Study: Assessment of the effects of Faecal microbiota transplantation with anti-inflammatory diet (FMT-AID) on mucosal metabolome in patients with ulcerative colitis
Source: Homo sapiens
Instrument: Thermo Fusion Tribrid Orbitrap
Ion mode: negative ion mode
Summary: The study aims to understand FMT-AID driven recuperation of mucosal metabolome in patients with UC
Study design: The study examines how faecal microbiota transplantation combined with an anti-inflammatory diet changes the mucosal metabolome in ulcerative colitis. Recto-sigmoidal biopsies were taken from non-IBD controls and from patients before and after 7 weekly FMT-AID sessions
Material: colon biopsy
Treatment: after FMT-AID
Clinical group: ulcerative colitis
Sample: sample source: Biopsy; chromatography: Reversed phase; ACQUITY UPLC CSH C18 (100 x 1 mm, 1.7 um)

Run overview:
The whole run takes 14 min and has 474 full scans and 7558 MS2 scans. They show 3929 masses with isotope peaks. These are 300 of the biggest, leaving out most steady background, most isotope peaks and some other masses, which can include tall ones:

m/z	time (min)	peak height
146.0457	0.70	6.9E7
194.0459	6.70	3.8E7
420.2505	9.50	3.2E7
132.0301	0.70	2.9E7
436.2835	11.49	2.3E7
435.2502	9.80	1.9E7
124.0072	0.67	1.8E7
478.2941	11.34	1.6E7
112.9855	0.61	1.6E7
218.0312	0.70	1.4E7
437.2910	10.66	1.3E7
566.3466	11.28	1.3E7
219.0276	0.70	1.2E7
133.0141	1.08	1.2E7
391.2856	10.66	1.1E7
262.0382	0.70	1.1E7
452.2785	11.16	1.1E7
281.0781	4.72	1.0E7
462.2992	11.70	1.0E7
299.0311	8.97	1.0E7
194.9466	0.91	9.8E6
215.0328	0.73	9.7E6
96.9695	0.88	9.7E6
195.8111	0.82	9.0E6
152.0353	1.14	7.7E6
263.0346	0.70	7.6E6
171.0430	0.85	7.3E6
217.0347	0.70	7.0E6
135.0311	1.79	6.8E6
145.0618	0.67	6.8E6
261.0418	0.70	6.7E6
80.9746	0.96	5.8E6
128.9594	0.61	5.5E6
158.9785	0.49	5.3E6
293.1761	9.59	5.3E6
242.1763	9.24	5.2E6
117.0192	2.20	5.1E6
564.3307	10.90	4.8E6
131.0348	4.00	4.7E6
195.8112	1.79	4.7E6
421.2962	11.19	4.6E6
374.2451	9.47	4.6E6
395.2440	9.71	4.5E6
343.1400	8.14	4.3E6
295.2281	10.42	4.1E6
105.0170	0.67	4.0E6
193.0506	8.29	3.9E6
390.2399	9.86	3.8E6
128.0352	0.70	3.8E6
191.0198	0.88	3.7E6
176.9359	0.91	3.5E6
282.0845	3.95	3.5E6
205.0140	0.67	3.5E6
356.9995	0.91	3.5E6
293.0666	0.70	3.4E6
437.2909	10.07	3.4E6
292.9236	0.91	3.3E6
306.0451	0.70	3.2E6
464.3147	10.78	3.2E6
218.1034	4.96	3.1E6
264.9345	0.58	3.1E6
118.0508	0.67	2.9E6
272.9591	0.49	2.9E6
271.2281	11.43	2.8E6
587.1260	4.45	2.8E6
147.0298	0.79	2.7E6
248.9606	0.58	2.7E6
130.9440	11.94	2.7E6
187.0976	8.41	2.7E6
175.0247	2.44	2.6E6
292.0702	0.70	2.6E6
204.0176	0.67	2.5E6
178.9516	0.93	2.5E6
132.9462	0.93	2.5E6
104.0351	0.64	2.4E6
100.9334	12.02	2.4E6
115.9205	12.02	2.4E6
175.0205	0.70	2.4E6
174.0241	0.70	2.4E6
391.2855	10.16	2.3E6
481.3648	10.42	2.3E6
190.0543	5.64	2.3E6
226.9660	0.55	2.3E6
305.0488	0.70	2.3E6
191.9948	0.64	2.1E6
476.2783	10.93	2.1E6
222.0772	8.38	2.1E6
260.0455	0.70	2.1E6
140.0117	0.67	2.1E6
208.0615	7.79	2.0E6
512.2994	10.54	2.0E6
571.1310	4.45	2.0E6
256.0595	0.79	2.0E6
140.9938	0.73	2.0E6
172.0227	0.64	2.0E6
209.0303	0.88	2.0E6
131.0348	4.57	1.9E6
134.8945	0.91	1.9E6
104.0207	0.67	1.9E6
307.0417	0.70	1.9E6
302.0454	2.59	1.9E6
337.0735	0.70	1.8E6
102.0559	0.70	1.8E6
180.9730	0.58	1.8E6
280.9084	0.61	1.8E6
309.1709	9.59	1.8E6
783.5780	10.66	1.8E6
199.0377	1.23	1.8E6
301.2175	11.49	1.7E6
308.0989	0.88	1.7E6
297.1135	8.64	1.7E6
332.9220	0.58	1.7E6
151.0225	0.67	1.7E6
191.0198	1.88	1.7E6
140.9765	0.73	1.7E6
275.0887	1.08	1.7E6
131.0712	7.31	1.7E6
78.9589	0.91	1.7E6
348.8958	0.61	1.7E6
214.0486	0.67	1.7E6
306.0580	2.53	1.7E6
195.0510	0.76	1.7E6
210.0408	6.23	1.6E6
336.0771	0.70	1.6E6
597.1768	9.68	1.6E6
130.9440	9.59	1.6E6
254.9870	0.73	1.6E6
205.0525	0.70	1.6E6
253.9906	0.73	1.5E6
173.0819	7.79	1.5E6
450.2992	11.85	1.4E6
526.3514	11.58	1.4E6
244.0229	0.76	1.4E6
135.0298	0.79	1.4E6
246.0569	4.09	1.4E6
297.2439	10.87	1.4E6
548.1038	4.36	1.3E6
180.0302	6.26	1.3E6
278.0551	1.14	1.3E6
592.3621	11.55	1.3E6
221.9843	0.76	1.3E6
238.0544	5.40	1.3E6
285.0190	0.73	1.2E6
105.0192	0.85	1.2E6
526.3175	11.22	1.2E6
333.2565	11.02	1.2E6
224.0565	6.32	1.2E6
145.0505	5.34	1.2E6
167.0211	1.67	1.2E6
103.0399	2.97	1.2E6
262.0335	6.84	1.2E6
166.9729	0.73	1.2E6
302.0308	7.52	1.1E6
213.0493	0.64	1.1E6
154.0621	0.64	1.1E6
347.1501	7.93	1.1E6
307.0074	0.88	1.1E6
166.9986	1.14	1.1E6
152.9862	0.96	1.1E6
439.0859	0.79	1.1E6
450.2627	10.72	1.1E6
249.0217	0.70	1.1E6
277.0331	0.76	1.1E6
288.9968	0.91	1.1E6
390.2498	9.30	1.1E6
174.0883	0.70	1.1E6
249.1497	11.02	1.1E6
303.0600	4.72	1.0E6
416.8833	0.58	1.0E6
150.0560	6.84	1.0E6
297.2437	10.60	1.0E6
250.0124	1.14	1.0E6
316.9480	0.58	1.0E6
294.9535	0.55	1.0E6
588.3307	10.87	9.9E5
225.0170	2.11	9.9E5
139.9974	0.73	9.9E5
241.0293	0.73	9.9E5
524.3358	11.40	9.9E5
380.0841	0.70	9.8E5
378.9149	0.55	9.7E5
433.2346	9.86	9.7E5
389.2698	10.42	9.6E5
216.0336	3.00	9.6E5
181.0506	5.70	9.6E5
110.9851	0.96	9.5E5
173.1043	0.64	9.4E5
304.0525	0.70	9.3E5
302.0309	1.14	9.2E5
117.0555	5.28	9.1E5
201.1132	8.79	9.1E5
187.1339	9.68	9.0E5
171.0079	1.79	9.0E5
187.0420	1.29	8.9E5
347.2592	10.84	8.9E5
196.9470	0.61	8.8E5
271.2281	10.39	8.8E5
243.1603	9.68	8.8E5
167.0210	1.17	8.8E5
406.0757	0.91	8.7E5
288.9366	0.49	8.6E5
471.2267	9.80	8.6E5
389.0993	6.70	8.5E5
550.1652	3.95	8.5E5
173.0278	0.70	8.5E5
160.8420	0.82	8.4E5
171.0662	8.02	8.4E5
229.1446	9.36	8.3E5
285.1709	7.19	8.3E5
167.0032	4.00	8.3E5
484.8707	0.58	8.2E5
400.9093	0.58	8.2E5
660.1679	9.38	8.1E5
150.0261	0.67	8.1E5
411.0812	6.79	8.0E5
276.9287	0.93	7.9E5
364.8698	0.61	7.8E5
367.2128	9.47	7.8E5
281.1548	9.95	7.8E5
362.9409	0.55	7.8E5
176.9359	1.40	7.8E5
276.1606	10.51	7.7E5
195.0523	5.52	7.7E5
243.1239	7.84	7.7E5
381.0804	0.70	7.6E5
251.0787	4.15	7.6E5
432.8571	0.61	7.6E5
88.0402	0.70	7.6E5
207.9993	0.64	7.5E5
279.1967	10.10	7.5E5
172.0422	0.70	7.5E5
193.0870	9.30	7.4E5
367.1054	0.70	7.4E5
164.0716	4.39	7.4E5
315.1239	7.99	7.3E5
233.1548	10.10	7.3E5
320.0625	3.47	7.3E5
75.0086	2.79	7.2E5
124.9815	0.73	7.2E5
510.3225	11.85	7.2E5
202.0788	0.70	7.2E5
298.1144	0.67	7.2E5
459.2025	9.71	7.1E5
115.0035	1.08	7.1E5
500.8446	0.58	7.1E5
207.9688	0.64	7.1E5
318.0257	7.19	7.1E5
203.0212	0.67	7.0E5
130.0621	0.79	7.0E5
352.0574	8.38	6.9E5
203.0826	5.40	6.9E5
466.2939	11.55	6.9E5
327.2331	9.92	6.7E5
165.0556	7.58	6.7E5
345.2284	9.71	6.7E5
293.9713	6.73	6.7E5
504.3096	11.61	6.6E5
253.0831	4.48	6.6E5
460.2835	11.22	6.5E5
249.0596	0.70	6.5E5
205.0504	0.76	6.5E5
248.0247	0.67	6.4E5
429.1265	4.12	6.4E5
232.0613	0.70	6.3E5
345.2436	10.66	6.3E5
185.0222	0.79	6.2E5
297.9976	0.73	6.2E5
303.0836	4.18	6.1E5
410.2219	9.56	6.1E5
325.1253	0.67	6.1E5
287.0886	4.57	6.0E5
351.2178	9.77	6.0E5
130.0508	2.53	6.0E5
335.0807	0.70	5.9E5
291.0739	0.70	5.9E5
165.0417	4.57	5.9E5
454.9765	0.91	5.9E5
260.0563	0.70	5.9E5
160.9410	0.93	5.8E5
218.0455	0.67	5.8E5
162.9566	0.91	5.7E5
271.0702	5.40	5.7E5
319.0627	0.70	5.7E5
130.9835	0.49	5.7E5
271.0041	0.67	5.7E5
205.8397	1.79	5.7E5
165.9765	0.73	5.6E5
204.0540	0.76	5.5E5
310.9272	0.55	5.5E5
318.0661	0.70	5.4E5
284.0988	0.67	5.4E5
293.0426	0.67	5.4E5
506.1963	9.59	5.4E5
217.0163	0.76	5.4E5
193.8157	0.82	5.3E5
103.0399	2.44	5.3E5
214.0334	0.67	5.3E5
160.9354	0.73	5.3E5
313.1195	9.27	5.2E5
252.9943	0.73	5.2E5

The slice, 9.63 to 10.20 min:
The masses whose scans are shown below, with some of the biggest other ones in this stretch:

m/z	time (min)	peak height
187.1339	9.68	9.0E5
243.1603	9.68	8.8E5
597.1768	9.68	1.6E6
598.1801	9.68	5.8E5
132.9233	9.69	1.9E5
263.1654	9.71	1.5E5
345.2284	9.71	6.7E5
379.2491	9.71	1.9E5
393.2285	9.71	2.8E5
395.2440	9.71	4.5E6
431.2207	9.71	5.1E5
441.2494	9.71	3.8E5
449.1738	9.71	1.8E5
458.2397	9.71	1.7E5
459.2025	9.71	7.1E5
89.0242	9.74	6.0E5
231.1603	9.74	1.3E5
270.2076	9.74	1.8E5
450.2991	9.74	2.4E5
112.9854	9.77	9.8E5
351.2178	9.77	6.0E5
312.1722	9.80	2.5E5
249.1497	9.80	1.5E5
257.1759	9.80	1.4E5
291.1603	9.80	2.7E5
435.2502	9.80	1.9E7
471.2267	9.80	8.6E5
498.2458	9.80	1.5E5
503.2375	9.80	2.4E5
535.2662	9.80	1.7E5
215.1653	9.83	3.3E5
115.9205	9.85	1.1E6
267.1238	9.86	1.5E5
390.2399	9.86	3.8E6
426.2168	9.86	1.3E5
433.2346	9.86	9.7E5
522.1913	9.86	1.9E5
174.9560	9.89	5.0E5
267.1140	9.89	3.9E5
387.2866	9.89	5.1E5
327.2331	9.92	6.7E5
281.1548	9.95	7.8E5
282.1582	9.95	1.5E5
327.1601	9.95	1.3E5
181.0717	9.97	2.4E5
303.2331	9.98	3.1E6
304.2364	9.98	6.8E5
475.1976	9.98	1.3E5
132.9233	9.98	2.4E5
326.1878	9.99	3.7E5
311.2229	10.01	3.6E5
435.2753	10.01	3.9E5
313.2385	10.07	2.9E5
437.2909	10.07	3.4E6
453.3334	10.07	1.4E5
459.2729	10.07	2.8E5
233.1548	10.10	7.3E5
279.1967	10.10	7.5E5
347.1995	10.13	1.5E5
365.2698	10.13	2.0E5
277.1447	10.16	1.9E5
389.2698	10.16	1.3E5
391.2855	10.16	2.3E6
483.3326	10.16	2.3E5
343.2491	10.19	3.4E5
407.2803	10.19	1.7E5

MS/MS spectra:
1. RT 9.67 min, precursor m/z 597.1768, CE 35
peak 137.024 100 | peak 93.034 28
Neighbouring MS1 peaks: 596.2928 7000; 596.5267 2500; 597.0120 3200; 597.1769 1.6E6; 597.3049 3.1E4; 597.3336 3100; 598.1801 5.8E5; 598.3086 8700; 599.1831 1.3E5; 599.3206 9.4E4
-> Ion C34H29O10-, likely [M-H]- of C34H30O10; structure open. Likely class: 2-arylbenzofuran flavonoids.
Assigned peaks:
- m/z 93.034 C6H5O-
- m/z 137.024 C7H5O3-
Ranked candidates for C34H30O10 [M-H]-:
- Quiquesetinerviusin a, COc1cc(C2Oc3c(OC)cc(C=CCOC(=O)c4ccc(O)cc4)cc3C2COC(=O)c2ccc(O)cc2)ccc1O (0.48)
- something else (0.52)

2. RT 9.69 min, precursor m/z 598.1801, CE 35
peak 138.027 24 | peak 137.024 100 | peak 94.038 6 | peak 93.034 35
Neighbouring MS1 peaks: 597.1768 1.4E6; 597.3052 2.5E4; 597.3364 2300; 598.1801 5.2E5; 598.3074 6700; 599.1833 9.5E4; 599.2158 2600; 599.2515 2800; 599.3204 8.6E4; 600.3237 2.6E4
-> Ion C34H29O10-, likely [M-H]- of C34H30O10; structure open. The selected precursor is its M+1 isotope peak.

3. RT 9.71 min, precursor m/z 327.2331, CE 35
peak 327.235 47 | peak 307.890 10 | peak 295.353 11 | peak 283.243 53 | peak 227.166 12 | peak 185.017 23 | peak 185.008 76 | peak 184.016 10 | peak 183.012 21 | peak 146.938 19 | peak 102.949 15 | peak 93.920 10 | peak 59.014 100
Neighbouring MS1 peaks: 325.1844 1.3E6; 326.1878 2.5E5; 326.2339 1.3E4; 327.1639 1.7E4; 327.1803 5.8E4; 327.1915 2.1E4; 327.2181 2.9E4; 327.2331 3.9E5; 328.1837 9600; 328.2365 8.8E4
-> Ion C22H31O2-, likely [M-H]- of C22H32O2; structure open.

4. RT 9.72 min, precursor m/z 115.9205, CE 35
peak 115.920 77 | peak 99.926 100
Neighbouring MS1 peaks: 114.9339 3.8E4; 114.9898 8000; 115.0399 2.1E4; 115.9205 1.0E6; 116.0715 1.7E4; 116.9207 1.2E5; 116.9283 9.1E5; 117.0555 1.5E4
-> Reads as inorganic or metal-containing ion.

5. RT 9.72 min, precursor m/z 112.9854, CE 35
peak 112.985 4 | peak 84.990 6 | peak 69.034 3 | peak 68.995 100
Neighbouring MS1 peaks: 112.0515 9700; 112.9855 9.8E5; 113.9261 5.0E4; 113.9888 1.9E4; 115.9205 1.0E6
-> [M-H]- of C2HF3O2, probably Trifluoroacetic acid, O=C(O)C(F)(F)F. Likely class: Carboxylic acids and derivatives.
Assigned peaks:
- m/z 68.995 CF3- (loss of CO2)
- m/z 84.990 CF3O- (loss of CO)
- m/z 112.985 C2F3O2- (precursor)
Ranked candidates for C2HF3O2 [M-H]-:
- Trifluoroacetic acid, O=C(O)C(F)(F)F (0.81)
- something else (0.19)

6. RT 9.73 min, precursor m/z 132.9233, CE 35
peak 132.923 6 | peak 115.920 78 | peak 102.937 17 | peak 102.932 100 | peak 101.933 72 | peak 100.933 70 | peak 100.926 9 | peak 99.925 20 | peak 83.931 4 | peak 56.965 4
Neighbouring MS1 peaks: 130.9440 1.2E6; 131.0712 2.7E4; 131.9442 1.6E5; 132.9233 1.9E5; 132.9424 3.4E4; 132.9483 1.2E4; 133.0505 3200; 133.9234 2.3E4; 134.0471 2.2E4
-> Reads as inorganic or metal-containing ion.

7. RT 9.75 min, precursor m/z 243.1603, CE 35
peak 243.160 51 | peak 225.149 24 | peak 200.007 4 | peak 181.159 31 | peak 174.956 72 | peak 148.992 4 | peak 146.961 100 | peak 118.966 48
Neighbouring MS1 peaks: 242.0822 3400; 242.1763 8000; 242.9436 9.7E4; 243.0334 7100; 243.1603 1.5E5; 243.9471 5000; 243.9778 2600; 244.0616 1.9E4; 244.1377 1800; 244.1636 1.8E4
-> [M-H]- of C13H24O4; probably Brassylic acid, O=C(O)CCCCCCCCCCCC(=O)O or a near isomer. Some main peaks are unassigned, so the spectrum may be mixed.

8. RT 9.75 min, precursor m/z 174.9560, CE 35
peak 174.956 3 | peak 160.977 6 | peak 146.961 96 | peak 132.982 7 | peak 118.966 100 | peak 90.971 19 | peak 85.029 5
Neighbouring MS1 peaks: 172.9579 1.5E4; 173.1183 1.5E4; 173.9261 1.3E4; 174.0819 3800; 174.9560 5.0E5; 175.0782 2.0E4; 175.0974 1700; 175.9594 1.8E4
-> Probably not a sample metabolite as such: calcium adduct ion, CaC3H3O6-.

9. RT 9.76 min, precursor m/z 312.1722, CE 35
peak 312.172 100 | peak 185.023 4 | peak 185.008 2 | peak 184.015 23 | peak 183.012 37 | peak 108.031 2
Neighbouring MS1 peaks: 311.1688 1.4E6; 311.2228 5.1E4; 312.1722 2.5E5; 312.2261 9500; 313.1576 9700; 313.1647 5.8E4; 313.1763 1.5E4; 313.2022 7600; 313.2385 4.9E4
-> Ion C17H27O3S-, likely [M-H]- of C17H28O3S; structure open. The selected precursor is its M+1 isotope peak.

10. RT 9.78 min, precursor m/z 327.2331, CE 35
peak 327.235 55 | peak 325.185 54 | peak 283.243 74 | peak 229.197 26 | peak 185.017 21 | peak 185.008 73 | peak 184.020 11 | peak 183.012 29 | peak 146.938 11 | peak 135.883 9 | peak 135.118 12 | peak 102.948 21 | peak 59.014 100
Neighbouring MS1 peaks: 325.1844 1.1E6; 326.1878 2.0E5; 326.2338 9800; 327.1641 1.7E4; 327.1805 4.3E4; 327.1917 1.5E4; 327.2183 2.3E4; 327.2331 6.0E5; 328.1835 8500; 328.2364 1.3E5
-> Ion C22H31O2-, likely [M-H]- of C22H32O2; structure open.

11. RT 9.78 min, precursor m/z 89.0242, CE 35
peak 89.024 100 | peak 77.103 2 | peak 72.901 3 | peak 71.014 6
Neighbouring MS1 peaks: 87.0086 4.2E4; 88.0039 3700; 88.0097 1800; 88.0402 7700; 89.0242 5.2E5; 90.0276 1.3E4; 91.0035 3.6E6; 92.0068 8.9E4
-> Ion formula probably C3H5O3-.
Assigned peaks:
- m/z 71.014 C3H3O2- (loss of H2O)
- m/z 89.024 C3H5O3- (precursor)

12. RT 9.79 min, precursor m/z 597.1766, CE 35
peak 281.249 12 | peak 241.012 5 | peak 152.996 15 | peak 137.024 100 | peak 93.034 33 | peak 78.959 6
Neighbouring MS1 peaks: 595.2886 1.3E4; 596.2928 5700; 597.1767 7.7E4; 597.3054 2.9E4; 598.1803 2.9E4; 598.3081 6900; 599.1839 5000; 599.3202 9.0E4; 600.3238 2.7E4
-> Ion C34H29O10-, likely [M-H]- of C34H30O10; structure open.
Assigned peaks:
- m/z 93.034 C6H5O-
- m/z 137.024 C7H5O3-
Ranked candidates for C34H30O10 [M-H]-:
- Quiquesetinerviusin a, COc1cc(C2Oc3c(OC)cc(C=CCOC(=O)c4ccc(O)cc4)cc3C2COC(=O)c2ccc(O)cc2)ccc1O (0.21)
- something else (0.79)

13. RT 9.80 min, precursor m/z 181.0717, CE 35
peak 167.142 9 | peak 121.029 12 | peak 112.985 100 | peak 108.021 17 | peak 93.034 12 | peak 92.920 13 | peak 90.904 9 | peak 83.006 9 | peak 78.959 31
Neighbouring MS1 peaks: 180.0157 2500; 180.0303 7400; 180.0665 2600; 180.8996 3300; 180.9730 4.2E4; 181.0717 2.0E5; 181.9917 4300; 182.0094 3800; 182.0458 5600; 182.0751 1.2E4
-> Ion formula probably C6H13O6-. This scan alone may not settle the call. Some main peaks are unassigned, so the spectrum may be mixed.

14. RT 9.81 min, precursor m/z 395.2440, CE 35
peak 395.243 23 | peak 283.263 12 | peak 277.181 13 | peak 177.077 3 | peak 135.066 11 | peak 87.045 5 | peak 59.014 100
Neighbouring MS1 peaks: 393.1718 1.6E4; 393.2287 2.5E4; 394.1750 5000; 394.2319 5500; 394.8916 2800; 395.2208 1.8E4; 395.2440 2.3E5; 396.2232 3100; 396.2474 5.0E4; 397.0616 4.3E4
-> [M-H]- of C22H36O6, probably CC(C)(C)c1cc(CCC(=O)OCC(CO)(CO)CO)cc(C(C)(C)C)c1O.
Assigned peaks:
- m/z 59.014 C2H3O2- acetate or sugar cross-ring ion
- m/z 87.045 C4H7O2-
- m/z 135.066 C5H11O4- (piece *OCC(CO)(CO)CO)
- m/z 277.181 C17H25O3- (piece *OC(=O)CCc1cc(C(C)(C)C)c(O)c(C(C)(C)C)c1)
- m/z 395.243 C22H35O6- (precursor)
Ranked candidates for C22H36O6 [M-H]-:
- CC(C)(C)c1cc(CCC(=O)OCC(CO)(CO)CO)cc(C(C)(C)C)c1O (0.72)
- CCCCc1cc(CCC(=O)OCC(CO)(CO)CO)cc(CCCC)c1O (0.03)
- something else (0.25)

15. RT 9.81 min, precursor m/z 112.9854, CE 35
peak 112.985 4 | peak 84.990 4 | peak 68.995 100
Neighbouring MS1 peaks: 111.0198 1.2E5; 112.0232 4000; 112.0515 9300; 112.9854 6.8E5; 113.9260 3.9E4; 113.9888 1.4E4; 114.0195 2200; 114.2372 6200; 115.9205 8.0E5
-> Ion formula probably C2F3O2-.
Assigned peaks:
- m/z 68.995 CF3- (loss of CO2)
- m/z 112.985 C2F3O2- (precursor)
Ranked candidates for C2HF3O2 [M-H]-:
- Trifluoroacetic acid, O=C(O)C(F)(F)F (0.49)
- something else (0.51)

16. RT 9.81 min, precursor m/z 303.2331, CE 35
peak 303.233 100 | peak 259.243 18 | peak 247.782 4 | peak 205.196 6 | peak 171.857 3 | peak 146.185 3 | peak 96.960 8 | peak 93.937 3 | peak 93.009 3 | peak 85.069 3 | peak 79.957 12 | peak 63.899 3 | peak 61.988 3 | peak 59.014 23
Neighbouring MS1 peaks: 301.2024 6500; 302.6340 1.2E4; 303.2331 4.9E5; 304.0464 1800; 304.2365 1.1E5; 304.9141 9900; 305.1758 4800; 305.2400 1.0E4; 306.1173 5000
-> Composition C20H31O2-; not identified further. Likely class: Fatty Acyls. This scan alone may not settle the call.
Assigned peaks:
- m/z 59.014 C2H3O2-
- m/z 205.196 C15H25- (loss of C5H6O2)
- m/z 259.243 C19H31- (loss of CO2)
- m/z 303.233 C20H31O2- (precursor)

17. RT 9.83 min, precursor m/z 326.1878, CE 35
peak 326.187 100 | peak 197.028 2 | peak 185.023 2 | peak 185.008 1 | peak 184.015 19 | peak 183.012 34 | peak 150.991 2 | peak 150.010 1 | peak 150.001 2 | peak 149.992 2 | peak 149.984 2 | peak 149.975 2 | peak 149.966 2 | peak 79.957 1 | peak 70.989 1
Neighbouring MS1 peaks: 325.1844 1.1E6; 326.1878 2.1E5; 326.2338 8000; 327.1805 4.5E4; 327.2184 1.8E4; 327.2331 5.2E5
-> Tentatively 4-dodecan-6-ylbenzenesulfonic acid, CCCCCCC(CCCCC)c1ccc(S(=O)(=O)O)cc1 or a related isomer (C18H30O3S, [M-H]-). The selected precursor is its M+1 isotope peak.

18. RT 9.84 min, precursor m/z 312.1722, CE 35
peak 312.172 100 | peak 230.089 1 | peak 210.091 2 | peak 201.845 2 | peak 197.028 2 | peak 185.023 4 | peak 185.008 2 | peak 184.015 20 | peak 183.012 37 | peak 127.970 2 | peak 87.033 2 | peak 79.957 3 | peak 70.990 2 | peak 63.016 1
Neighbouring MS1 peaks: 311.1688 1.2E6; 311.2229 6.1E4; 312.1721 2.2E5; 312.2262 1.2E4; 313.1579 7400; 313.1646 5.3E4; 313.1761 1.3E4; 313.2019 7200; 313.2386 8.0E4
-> Ion C17H27O3S-, likely [M-H]- of C17H28O3S; structure open. The selected precursor is its M+1 isotope peak.

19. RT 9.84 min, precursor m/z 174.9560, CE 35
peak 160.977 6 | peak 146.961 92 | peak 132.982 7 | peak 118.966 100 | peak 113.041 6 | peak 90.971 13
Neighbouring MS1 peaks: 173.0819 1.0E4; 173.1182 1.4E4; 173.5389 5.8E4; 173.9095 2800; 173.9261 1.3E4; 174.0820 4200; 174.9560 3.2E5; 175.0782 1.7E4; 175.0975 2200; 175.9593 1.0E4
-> Probably not a sample metabolite as such: calcium adduct ion, CaC3H3O6-.

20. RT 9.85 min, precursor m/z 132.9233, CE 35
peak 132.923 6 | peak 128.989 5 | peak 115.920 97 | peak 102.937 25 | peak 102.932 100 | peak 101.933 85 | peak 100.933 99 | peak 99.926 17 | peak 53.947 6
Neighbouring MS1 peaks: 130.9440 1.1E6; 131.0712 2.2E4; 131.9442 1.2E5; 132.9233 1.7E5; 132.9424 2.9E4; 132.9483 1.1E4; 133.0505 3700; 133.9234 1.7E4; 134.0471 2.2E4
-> Reads as inorganic or metal-containing ion.

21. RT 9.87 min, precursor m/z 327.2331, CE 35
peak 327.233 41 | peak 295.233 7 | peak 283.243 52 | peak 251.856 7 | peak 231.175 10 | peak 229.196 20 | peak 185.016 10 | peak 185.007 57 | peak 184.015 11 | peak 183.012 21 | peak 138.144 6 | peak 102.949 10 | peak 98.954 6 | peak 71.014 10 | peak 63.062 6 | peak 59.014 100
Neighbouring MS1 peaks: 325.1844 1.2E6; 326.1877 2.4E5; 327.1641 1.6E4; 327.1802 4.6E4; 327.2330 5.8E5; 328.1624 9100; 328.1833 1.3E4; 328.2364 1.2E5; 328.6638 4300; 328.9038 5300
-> Ion C22H31O2-, likely [M-H]- of C22H32O2; structure open. Likely class: Fatty Acyls.
Assigned peaks:
- m/z 59.014 C2H3O2-
- m/z 71.014 C3H3O2-
- m/z 229.196 C17H25- (loss of C5H6O2)
- m/z 231.175 C16H23O- (loss of C6H8O)
- m/z 283.243 C21H31- (loss of CO2)
- m/z 327.233 C22H31O2- (precursor)

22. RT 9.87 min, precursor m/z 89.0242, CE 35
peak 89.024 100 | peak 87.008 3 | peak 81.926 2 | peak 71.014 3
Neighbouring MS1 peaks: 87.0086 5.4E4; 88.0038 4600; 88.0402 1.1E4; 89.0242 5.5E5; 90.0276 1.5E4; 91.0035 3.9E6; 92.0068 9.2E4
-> Ion formula probably C3H5O3-.

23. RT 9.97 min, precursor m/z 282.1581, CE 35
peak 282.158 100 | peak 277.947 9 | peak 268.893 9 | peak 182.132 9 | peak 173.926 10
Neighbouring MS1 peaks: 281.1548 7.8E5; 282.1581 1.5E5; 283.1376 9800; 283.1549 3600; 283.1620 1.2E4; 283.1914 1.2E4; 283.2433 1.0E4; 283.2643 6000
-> Ion formula probably C19H21O2-. The selected precursor is its M+1 isotope peak.

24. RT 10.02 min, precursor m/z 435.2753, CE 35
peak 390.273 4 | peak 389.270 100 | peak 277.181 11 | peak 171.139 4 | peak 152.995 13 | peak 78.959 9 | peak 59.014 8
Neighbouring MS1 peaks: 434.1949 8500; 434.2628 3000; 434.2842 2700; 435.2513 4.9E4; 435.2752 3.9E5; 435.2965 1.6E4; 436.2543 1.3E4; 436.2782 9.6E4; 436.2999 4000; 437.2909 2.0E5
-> Composition C25H39O6-; not identified further. Likely class: Steroids and steroid derivatives.
Assigned peaks:
- m/z 59.014 C2H3O2-
- m/z 277.181 C17H25O3- (loss of C8H14O3)
- m/z 389.270 C24H37O4- (loss of CH2O2)

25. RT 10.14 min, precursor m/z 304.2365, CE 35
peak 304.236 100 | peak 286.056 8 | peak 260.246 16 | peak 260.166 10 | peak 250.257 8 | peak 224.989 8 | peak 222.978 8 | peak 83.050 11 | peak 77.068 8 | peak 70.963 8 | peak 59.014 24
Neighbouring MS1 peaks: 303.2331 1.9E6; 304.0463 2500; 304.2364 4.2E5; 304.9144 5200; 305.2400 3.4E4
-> Composition C20H31O2-; not identified further. The selected precursor is its M+1 isotope peak.

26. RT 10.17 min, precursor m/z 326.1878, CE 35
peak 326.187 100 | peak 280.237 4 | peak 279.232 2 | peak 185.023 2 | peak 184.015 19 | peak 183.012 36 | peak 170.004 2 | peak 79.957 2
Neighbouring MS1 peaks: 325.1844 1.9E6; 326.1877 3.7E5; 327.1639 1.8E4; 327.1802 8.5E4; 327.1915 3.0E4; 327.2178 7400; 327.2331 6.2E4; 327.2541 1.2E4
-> Ion C18H29O3S-, likely [M-H]- of C18H30O3S; structure open. The selected precursor is its M+1 isotope peak.

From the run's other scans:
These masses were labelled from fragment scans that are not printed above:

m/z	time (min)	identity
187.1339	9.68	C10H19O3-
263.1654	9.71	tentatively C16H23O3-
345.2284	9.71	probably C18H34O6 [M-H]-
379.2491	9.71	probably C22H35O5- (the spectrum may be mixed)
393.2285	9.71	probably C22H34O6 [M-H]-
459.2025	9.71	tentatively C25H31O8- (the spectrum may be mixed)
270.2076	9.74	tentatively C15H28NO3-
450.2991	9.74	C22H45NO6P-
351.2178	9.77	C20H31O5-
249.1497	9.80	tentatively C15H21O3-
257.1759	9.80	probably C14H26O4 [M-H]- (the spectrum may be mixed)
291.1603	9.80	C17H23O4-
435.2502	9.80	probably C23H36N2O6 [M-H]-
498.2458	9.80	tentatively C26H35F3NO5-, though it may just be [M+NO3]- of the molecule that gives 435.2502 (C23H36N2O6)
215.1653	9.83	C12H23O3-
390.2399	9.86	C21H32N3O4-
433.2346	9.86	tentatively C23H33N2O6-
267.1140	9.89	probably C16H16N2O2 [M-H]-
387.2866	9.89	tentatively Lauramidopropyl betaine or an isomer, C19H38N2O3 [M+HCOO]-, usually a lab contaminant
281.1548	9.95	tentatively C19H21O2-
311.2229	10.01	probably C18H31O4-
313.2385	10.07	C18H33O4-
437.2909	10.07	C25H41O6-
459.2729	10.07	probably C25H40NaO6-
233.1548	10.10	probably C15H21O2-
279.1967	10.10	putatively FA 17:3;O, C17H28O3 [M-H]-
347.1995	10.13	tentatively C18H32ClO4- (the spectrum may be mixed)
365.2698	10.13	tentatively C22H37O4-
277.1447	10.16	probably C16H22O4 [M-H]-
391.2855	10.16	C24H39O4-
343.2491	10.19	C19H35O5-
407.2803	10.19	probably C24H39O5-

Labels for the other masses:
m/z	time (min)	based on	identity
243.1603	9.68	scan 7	likely Brassylic acid or an isomer, C13H24O4 [M-H]- (the spectrum may be mixed), usually a lab contaminant
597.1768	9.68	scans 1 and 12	probably C34H30O10 [M-H]-
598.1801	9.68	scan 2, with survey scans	probably an isotope peak of 597.1768
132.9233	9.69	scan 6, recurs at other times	probably an inorganic or metal-containing ion (perhaps background, or a peak's tail)
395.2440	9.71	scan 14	likely CC(C)(C)c1cc(CCC(=O)OCC(CO)(CO)CO)cc(C(C)(C)C)c1O, C22H36O6 [M-H]-, usually a lab contaminant
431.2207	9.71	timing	probably [M+Cl]- of the molecule that gives 395.2440 (C22H36O6), usually a lab contaminant
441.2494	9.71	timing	probably [M+HCOO]- of the molecule that gives 395.2440 (C22H36O6), usually a lab contaminant
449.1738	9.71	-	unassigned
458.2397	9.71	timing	probably [M+NO3]- of the molecule that gives 395.2440 (C22H36O6), usually a lab contaminant
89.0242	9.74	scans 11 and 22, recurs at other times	tentatively C3H5O3- (perhaps background, or a peak's tail)
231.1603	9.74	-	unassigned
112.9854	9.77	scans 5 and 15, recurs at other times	likely Trifluoroacetic acid, C2HF3O2 [M-H]-, usually a lab contaminant (perhaps background, or a peak's tail)
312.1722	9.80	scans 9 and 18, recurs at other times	perhaps an isotope peak of C17H27O3S- (perhaps background, or a peak's tail)
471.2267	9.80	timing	probably [M+Cl]- of the molecule that gives 435.2502 (C23H36N2O6)
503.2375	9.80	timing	probably [M-H+HCOONa]- of the molecule that gives 435.2502 (C23H36N2O6)
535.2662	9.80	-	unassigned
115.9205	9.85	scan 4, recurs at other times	probably an inorganic or metal-containing ion (perhaps background, or a peak's tail)
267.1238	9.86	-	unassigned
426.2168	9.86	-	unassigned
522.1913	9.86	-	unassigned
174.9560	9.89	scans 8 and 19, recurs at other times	probably a calcium adduct ion (perhaps background, or a peak's tail)
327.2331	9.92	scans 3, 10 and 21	probably C22H32O2 [M-H]-
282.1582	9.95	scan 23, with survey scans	probably an isotope peak of 281.1548
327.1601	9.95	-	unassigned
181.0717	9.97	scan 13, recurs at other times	tentatively C6H13O6- (the spectrum may be mixed) (perhaps background, or a peak's tail)
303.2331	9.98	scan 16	probably C20H31O2-
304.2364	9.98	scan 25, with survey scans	probably an isotope peak of 303.2331
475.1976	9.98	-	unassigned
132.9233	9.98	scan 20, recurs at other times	probably an inorganic or metal-containing ion (perhaps background, or a peak's tail)
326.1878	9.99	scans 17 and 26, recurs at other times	perhaps an isotope peak of C18H29O3S- (perhaps background, or a peak's tail)
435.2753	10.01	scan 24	C25H39O6-
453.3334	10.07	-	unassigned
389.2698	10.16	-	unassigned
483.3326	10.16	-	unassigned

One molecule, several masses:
- At 9.71 min, 4 masses probably come from one molecule, likely CC(C)(C)c1cc(CCC(=O)OCC(CO)(CO)CO)cc(C(C)(C)C)c1O (C22H36O6), usually a lab contaminant: 395.2440 [M-H]-, 441.2494 [M+HCOO]-, 431.2207 [M+Cl]- and 458.2397 [M+NO3]-.
- At 9.80 min, 3 masses probably come from one molecule, C23H36N2O6: 435.2502 [M-H]-, 471.2267 [M+Cl]- and 503.2375 [M-H+HCOONa]-.